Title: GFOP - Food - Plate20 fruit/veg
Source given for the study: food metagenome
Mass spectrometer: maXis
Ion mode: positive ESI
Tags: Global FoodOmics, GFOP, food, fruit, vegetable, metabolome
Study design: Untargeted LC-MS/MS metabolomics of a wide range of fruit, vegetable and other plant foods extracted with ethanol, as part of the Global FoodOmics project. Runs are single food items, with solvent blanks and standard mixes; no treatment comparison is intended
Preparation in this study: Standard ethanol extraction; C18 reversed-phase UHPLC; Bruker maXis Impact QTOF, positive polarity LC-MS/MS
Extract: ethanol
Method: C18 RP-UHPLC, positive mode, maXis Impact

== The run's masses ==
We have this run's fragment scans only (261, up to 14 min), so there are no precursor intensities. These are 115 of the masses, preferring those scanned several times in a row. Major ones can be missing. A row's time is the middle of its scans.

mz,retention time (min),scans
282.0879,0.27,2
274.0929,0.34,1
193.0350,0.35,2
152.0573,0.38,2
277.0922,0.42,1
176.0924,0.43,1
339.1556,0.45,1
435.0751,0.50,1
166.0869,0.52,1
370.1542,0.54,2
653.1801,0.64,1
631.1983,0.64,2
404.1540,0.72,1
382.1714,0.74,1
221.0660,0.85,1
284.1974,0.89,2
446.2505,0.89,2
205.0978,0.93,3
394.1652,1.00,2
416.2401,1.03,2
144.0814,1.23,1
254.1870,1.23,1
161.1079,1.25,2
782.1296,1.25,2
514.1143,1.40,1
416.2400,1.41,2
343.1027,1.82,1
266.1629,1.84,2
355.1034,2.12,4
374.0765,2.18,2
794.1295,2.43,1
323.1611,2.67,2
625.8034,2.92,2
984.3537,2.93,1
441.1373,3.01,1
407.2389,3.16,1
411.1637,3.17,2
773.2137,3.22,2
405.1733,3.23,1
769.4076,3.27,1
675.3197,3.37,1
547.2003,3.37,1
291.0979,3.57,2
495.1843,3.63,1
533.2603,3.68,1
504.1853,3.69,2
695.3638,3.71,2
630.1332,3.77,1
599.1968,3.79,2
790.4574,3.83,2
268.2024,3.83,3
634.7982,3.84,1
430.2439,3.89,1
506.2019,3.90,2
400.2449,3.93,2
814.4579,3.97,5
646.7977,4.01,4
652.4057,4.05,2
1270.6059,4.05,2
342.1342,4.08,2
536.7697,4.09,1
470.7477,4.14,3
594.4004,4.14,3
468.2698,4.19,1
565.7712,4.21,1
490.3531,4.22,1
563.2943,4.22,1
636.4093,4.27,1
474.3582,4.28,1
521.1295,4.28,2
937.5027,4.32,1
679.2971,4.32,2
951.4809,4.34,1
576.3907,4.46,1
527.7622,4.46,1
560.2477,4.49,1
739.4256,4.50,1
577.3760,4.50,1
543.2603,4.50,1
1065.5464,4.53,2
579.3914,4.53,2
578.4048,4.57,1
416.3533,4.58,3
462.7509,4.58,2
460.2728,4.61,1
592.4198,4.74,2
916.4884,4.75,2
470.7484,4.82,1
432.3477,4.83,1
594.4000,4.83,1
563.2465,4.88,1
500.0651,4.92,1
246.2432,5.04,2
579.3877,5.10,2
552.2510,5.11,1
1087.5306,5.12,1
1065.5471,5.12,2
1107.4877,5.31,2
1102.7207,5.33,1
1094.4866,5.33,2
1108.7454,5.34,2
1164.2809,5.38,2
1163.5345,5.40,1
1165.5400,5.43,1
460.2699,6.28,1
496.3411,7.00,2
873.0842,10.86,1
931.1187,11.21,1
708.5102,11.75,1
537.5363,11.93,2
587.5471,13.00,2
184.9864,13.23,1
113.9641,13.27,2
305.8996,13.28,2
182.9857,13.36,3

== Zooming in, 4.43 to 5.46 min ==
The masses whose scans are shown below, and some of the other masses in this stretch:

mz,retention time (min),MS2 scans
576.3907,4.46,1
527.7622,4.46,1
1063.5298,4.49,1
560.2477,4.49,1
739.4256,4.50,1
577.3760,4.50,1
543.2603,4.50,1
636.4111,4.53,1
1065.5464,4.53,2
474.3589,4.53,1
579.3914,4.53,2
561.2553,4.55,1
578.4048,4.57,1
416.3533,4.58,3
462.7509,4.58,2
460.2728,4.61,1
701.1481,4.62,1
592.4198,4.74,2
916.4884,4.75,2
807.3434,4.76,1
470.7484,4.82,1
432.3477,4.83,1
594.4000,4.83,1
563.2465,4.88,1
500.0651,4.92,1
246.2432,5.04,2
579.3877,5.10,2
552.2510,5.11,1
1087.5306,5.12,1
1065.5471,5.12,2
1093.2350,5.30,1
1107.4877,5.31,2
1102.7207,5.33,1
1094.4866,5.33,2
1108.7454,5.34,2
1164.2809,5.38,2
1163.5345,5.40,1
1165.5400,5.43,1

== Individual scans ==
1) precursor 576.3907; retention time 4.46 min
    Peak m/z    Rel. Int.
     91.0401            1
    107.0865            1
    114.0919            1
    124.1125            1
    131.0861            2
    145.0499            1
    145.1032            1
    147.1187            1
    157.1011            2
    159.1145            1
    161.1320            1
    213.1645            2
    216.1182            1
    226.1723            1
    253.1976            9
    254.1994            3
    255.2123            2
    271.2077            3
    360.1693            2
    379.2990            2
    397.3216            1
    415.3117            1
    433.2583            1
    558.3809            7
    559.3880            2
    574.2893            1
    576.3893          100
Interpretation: Tentative composition C33H54NO7+.
Peak formulas, by exact mass: 91.0401 = C3H7O3+ | 107.0865 = C8H11+ | 114.0919 = C6H12NO+ | 124.1125 = C8H14N+ | 131.0861 = C10H11+ | 145.0499 = C6H9O4+ | 157.1011 = C12H13+ | 161.1320 = C12H17+ | 213.1645 = C16H21+ | 255.2123 = C19H27+ | 271.2077 = C19H27O+ | 379.2990 = C27H39O+ | 415.3117 = C26H41NO3+• | 433.2583 = C25H37O6+ | 558.3809 = C33H52NO6+ (loss of H2O) | 559.3880 = C33H53NO6+• | 576.3893 = C33H54NO7+ (precursor)
Possible structures for C33H53NO7 [M+H]+ (probability): 3beta-{O-glucopyranosyloxy}-22alphaN-spirosol-5-ene, CC1CCC2(NC1)OC1CC3C4CC=C5CC(OC6OC(CO)C(O)C(O)C6O)CCC5(C)C4CCC3(C)C1C2C, p=50% | not listed, p=50%

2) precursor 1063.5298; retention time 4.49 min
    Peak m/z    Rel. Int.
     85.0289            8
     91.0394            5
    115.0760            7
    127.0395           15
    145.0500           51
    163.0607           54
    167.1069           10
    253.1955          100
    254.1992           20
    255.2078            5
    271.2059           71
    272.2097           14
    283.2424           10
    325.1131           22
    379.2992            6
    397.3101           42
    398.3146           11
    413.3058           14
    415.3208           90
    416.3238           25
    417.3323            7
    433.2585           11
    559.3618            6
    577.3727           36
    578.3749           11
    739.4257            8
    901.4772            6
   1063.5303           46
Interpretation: [M+H-H2O]+ of C51H84O24; a weak lead is CC(CCC1(O)OC2CC3C4CC=C5CC(OC6OC(CO)C(OC7OC(CO)C(O)C(O)C7OC7OC(CO)C(O)C(O)C7O)C(O)C6O)CCC5(C)C4CCC3(C)C2C1C)COC1OC(CO)C(O)C(O)C1O or something close to it.
Peak formulas, by exact mass: 85.0289 = C4H5O2+ | 91.0394 = C3H7O3+ | 115.0760 = C6H11O2+ | 127.0395 = C6H7O3+ | 145.0500 = C6H9O4+ | 163.0607 = C6H11O5+ | 167.1069 = C10H15O2+ | 253.1955 = C19H25+ | 271.2059 = C19H27O+ | 283.2424 = C21H31+ | 325.1131 = C12H21O10+ | 379.2992 = C27H39O+ | 397.3101 = C27H41O2+ | 413.3058 = C27H41O3+ | 415.3208 = C27H43O3+ | 433.2585 = C25H37O6+ | 739.4257 = C39H63O13+ | 901.4772 = C45H73O18+ | 1063.5303 = C51H83O23+ (precursor)

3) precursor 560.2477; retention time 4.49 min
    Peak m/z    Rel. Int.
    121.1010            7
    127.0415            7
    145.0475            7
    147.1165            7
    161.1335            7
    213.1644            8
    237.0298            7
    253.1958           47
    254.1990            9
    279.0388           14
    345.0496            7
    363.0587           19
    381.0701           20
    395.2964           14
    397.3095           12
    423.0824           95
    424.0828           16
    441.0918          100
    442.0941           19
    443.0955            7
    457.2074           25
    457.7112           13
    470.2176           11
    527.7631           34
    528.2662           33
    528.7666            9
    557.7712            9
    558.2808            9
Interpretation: Low-mass fragments fit 161.1335 C12H17+, 121.1010 C9H13+. No confident formula. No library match.

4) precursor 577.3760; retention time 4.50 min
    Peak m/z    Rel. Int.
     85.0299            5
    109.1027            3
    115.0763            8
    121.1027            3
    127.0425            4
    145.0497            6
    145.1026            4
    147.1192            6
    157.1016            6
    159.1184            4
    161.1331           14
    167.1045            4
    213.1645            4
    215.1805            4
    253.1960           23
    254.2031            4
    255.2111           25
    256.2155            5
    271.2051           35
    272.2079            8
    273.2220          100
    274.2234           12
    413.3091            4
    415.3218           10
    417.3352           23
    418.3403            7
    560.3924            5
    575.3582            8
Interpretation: The ion is C33H53O8+.
Peak formulas, by exact mass: 115.0763 = C6H11O2+ | 145.0497 = C6H9O4+ | 157.1016 = C12H13+ | 161.1331 = C12H17+ | 253.1960 = C19H25+ | 255.2111 = C19H27+ | 271.2051 = C19H27O+ | 273.2220 = C19H29O+ | 415.3218 = C27H43O3+ | 417.3352 = C27H45O3+

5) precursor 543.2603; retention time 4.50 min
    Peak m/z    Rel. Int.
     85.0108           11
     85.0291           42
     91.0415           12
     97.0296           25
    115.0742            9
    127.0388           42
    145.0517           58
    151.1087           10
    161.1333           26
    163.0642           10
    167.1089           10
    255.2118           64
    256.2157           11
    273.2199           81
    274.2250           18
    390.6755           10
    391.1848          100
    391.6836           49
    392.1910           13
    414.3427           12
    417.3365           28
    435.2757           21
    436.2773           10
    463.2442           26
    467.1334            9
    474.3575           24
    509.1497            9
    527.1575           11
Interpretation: Low-mass fragments fit 161.1333 C12H17+, 97.0296 C5H5O2+, 85.0291 C4H5O2+. No confident formula. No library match.

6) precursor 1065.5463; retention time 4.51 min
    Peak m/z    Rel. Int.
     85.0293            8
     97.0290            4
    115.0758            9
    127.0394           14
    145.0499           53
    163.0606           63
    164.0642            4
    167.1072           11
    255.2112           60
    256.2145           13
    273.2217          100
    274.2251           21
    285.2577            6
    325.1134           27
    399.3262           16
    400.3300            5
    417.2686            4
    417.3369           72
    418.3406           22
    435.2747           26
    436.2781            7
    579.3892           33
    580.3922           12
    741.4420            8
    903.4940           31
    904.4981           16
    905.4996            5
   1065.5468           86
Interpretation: Tentative composition C51H83O23+. What was isolated is the M+2 isotope of that ion.

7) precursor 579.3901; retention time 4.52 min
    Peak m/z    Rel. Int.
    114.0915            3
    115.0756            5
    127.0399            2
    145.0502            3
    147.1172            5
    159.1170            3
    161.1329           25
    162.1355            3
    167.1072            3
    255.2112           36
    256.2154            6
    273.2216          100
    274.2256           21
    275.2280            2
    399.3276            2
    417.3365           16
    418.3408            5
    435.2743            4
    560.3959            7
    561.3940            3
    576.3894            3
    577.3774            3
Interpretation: Likely Timosaponin a1, CC1CCC2(OC1)OC1CC3C4CCC5CC(OC6OC(CO)C(O)C(O)C6O)CCC5(C)C4CCC3(C)C1C2C or a close isomer (C33H54O8, [M+H]+).
Peak formulas, by exact mass: 115.0756 = C6H11O2+ | 147.1172 = C11H15+ | 161.1329 = C12H17+ | 255.2112 = C19H27+ | 273.2216 = C19H29O+ | 417.3365 = C27H45O3+ | 435.2743 = C25H39O6+
Possible structures (probability): Timosaponin a1, CC1CCC2(OC1)OC1CC3C4CCC5CC(OC6OC(CO)C(O)C(O)C6O)CCC5(C)C4CCC3(C)C1C2C as [M+H]+, p=10% | Asparagoside B, CC(CCC1(O)OC2CC3C4CCC5CC(O)CCC5(C)C4CCC3(C)C2C1C)COC1OC(CO)C(O)C(O)C1O as [M+H-H2O]+, p=7% | not listed, p=83%

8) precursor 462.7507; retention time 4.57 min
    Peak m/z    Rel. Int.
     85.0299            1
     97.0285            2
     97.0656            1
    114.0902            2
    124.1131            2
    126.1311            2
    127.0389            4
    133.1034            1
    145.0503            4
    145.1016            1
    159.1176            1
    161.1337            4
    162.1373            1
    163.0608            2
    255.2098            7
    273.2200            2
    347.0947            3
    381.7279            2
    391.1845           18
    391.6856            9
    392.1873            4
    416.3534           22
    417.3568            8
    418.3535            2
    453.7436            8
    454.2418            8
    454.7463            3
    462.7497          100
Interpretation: Low-mass fragments fit 161.1337 C12H17+, 159.1176 C12H15+, 145.1016 C11H13+, 124.1131 C8H14N+, 97.0656 C6H9O+. No confident formula. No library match.

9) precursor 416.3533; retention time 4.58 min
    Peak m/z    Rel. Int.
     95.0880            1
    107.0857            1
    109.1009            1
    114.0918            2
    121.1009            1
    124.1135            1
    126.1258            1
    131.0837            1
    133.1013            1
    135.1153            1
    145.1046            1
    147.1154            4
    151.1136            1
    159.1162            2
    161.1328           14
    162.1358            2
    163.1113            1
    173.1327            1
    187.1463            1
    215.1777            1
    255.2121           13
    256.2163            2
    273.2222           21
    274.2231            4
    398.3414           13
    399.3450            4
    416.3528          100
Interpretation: C27H45NO2, [M+H]+: Tomatidine or an isomer (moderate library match). CC1CCC2(NC1)OC1CC3C4CCC5CC(O)CCC5(C)C4CCC3(C)C1C2C.
Peak formulas, by exact mass: 107.0857 = C8H11+ | 114.0918 = C6H12NO+ | 124.1135 = C8H14N+ | 161.1328 = C12H17+ | 255.2121 = C19H27+ | 273.2222 = C19H29O+ | 398.3414 = C27H44NO+ (loss of H2O) | 416.3528 = C27H46NO2+ (precursor)

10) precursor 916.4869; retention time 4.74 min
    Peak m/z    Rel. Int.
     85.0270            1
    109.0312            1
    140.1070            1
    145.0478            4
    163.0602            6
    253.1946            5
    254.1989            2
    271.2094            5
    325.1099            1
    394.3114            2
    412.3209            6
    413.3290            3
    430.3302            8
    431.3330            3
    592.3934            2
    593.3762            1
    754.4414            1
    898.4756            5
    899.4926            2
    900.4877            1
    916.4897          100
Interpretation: Ion C45H74NO18+, likely [M+H]+ of C45H73NO18; structure open.
Peak formulas, by exact mass: 140.1070 = C8H14NO+ | 163.0602 = C6H11O5+ | 253.1946 = C19H25+ | 325.1099 = C19H17O5+ | 394.3114 = C27H40NO+ | 412.3209 = C27H42NO2+ | 413.3290 = C24H45O5+ | 754.4414 = C39H64NO13+ | 899.4926 = C45H73NO17+• | 916.4897 = C45H74NO18+ (precursor)
Possible structures for C45H73NO18 [M+H]+ (probability): CC1CNC2(OC3CC4C5CC=C6CC(OC7OC(CO)C(OC8OC(CO)C(O)C(O)C8OC8OC(CO)C(O)C(O)C8O)C(O)C7O)CCC6(C)C5CCC4(C)C3C2C)C(O)C1 (in silico), p=8% | CC1CNC2(OC3CC4C5CC=C6CC(OC7OC(CO)C(O)C(OC8OC(CO)C(O)C(O)C8O)C7OC7OC(CO)C(O)C(O)C7O)CCC6(C)C5CCC4(C)C3C2C)C(O)C1 (in silico), p=4% | not listed, p=88%

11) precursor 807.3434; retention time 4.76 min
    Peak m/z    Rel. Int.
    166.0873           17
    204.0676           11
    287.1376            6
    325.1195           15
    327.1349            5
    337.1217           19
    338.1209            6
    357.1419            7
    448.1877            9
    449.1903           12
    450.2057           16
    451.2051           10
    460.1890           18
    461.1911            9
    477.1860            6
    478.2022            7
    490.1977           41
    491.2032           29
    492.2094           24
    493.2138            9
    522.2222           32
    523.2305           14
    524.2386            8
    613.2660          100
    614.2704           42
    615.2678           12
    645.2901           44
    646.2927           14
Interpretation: [M+H]+ of C41H50N4O13; a weak lead is C=CC1=C(C)C(Cc2[nH]c(C3c4[nH]c(Cc5[nH]c(C=O)c(C)c5CCOC5OC(CO)C(O)C(O)C5O)c(C)c4C(=O)C3C(=O)OC)c(CCC(=O)O)c2C)NC1=O or something close to it.
Peak formulas, by exact mass: 166.0873 = C9H12NO2+ | 204.0676 = C14H8N2+• | 325.1195 = C18H17N2O4+ | 327.1349 = C18H19N2O4+ | 448.1877 = C25H26N3O5+ | 490.1977 = C27H28N3O6+ | 492.2094 = C21H34NO12+ | 523.2305 = C25H35N2O10+

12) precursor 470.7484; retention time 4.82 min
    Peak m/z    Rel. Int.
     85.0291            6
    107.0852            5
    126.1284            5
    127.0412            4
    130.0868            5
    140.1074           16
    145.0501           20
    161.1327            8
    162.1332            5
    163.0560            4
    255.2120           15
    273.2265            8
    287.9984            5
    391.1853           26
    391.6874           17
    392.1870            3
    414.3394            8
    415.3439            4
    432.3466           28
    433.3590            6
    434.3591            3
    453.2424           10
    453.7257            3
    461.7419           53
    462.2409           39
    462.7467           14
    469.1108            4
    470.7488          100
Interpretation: Low-mass fragments fit 161.1327 C12H17+, 126.1284 C8H16N+, 107.0852 C8H11+, 85.0291 C4H5O2+. No confident formula. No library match.

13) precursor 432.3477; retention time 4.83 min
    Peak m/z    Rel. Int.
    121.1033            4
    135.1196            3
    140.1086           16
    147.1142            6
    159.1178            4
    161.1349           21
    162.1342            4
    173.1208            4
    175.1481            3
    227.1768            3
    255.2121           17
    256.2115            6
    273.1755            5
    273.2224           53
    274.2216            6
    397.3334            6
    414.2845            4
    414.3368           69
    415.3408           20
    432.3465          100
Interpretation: Tentative composition C27H46NO3+. The call may need more than this one scan.
Peak formulas, by exact mass: 159.1178 = C12H15+ | 175.1481 = C13H19+ | 255.2121 = C19H27+ | 273.2224 = C19H29O+ | 414.3368 = C27H44NO2+ (loss of H2O) | 432.3465 = C27H46NO3+ (precursor)

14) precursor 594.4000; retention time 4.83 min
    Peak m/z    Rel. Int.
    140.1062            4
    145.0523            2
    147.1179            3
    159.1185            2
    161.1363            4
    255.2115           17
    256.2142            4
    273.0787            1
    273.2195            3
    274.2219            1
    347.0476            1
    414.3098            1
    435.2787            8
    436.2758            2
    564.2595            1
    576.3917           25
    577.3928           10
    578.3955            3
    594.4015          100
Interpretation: Precursor loses H2O to 576.3917. Low-mass fragments fit 147.1179 C11H15+. No confident formula. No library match.

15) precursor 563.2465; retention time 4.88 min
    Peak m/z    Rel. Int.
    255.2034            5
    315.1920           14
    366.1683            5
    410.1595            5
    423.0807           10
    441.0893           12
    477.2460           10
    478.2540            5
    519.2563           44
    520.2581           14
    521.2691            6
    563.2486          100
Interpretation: Ion C27H40NaO11+, likely [M+Na]+ of C27H40O11; structure open.
Peak formulas, by exact mass: 315.1920 = C18H28NaO3+ | 410.1595 = C20H26O9+• | 477.2460 = C24H38NaO8+ (loss of C3H2O3) | 478.2540 = C24H39NaO8+• | 519.2563 = C26H40NaO9+ (loss of CO2) | 563.2486 = C27H40NaO11+ (precursor)

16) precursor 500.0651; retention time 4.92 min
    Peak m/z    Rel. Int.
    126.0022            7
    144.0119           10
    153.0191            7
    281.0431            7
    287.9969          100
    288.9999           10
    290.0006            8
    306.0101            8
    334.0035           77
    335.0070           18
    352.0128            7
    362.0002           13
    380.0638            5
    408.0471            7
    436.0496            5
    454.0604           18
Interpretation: Tentative composition C23H18NO10S+.
Peak formulas, by exact mass: 126.0022 = C5H4NOS+ | 144.0119 = C5H6NO2S+ | 153.0191 = C7H5O4+ | 334.0035 = C14H8NO7S+ | 352.0128 = C14H10NO8S+ | 380.0638 = C16H14NO10+ | 436.0496 = C22H14NO7S+ (loss of CH2O2 + H2O) | 454.0604 = C22H16NO8S+ (loss of CH2O2)

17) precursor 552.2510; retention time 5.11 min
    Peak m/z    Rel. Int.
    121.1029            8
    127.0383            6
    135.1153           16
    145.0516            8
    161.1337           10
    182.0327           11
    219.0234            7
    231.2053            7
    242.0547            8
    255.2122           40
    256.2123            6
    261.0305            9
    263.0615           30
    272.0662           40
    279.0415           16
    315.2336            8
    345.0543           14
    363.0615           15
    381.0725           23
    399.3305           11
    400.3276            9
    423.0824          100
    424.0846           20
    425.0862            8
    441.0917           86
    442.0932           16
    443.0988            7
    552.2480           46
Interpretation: Low-mass fragments fit 161.1337 C12H17+. No confident formula. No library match.

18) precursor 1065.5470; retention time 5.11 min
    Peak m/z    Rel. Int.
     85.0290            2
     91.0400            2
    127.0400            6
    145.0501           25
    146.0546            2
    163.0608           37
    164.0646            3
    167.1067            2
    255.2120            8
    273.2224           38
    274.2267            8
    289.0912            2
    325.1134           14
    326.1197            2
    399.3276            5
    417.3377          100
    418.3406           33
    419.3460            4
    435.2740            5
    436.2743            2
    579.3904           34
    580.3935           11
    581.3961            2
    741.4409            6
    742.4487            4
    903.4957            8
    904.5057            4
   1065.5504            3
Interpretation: Tomatoside A, C51H86O24, [M+H-H2O]+, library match (level 2). SMILES CC(CCC1(O)OC2CC3C4CCC5CC(OC6OC(CO)C(OC7OC(CO)C(O)C(O)C7OC7OC(CO)C(O)C(O)C7O)C(O)C6O)CCC5(C)C4CCC3(C)C2C1C)COC1OC(CO)C(O)C(O)C1O A positional isomer or stereoisomer could give the same spectrum.
Peak formulas, by exact mass: 145.0501 = C6H9O4+ | 163.0608 = C6H11O5+ | 167.1067 = C10H15O2+ | 255.2120 = C19H27+ | 273.2224 = C19H29O+ | 325.1134 = C12H21O10+ | 417.3377 = C27H45O3+ | 435.2740 = C25H39O6+ | 741.4409 = C39H65O13+ | 1065.5504 = C51H85O23+ (precursor)

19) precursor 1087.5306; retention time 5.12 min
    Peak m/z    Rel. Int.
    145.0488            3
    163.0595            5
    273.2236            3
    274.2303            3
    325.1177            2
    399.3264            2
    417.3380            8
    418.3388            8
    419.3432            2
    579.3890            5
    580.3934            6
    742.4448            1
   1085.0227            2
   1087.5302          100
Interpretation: The ion is C51H84NaO23+. Another ion of the same compound would help confirm this.

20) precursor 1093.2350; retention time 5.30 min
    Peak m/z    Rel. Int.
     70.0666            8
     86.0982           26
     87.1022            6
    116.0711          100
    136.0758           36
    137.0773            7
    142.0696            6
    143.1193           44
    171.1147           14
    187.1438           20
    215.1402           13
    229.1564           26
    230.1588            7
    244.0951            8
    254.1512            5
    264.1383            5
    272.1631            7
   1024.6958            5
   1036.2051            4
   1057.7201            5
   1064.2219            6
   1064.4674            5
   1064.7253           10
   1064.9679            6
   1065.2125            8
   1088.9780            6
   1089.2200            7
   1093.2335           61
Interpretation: Low-mass fragments fit 143.1193 C7H15N2O+, 116.0711 C5H10NO2+. No confident formula. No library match.

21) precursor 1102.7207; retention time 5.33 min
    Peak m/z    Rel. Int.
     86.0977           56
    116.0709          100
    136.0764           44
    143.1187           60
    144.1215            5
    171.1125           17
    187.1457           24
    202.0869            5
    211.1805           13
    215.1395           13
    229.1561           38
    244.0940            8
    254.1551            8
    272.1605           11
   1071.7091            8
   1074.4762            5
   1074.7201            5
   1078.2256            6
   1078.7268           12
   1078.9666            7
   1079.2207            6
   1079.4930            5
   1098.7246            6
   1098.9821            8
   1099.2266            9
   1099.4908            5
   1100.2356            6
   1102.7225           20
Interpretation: Low-mass fragments fit 143.1187 C7H15N2O+, 116.0709 C5H10NO2+, 86.0977 C5H12N+. Often a marker: 86.0977 (leucine or isoleucine immonium); isomers are possible. No confident formula. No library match.

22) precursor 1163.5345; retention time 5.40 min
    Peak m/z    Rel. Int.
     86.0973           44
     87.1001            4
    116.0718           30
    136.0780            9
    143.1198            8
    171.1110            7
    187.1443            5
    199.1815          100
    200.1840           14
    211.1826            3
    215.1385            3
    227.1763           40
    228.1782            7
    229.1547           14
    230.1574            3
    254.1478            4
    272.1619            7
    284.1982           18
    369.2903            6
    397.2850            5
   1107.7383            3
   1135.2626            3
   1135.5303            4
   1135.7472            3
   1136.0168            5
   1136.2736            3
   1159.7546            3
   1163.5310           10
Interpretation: Low-mass fragments fit 116.0718 C5H10NO2+, 86.0973 C5H12N+. Often a marker: 86.0973 (leucine or isoleucine immonium); isomers are possible. No confident formula. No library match.

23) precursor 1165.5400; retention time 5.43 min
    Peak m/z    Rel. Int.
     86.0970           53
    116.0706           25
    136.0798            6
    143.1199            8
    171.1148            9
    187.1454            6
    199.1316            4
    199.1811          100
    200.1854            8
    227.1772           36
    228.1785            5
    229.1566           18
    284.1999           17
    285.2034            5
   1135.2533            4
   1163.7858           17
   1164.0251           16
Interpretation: Low-mass fragments fit 116.0706 C5H10NO2+, 86.0970 C5H12N+. Often a marker: 86.0970 (leucine or isoleucine immonium); isomers are possible. No confident formula. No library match.

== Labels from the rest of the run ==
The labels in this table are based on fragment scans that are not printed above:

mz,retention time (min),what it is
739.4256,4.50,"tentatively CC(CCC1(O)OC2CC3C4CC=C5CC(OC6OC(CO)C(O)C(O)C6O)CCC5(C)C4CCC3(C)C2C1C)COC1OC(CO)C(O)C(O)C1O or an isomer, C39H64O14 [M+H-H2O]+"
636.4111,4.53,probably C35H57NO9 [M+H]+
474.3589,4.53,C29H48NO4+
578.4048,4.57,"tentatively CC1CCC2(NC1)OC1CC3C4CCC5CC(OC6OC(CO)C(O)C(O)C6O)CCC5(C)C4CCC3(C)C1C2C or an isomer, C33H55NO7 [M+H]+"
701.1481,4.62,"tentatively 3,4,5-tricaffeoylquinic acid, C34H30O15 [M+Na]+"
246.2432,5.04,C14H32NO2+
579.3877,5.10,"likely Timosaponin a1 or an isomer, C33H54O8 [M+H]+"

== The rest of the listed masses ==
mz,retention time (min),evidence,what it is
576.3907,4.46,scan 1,tentatively C33H54NO7+
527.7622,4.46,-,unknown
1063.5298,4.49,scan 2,"tentatively CC(CCC1(O)OC2CC3C4CC=C5CC(OC6OC(CO)C(OC7OC(CO)C(O)C(O)C7OC7OC(CO)C(O)C(O)C7O)C(O)C6O)CCC5(C)C4CCC3(C)C2C1C)COC1OC(CO)C(O)C(O)C1O or an isomer, C51H84O24 [M+H-H2O]+"
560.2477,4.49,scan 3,unknown
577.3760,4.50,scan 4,C33H53O8+
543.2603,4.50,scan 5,unknown
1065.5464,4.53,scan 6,perhaps an isotope peak of C51H83O23+
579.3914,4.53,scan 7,"likely Timosaponin a1 or an isomer, C33H54O8 [M+H]+"
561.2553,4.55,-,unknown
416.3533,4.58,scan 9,"tentatively Tomatidine or an isomer, C27H45NO2 [M+H]+"
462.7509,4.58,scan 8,unknown
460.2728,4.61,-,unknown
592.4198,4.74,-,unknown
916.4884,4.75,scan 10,probably C45H73NO18 [M+H]+
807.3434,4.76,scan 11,"tentatively C=CC1=C(C)C(Cc2[nH]c(C3c4[nH]c(Cc5[nH]c(C=O)c(C)c5CCOC5OC(CO)C(O)C(O)C5O)c(C)c4C(=O)C3C(=O)OC)c(CCC(=O)O)c2C)NC1=O or an isomer, C41H50N4O13 [M+H]+"
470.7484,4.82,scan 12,unknown
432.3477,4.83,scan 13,tentatively C27H46NO3+
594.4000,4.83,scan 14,unknown
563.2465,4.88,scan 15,probably C27H40O11 [M+Na]+
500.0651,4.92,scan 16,tentatively C23H18NO10S+
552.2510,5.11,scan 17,unknown
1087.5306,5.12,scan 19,probably C51H84NaO23+
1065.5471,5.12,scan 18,"putatively Tomatoside A or an isomer, C51H86O24 [M+H-H2O]+"
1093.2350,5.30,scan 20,unknown
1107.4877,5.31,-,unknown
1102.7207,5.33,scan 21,unknown
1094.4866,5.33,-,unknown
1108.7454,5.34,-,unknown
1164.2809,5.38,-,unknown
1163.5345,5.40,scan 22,unknown
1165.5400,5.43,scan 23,unknown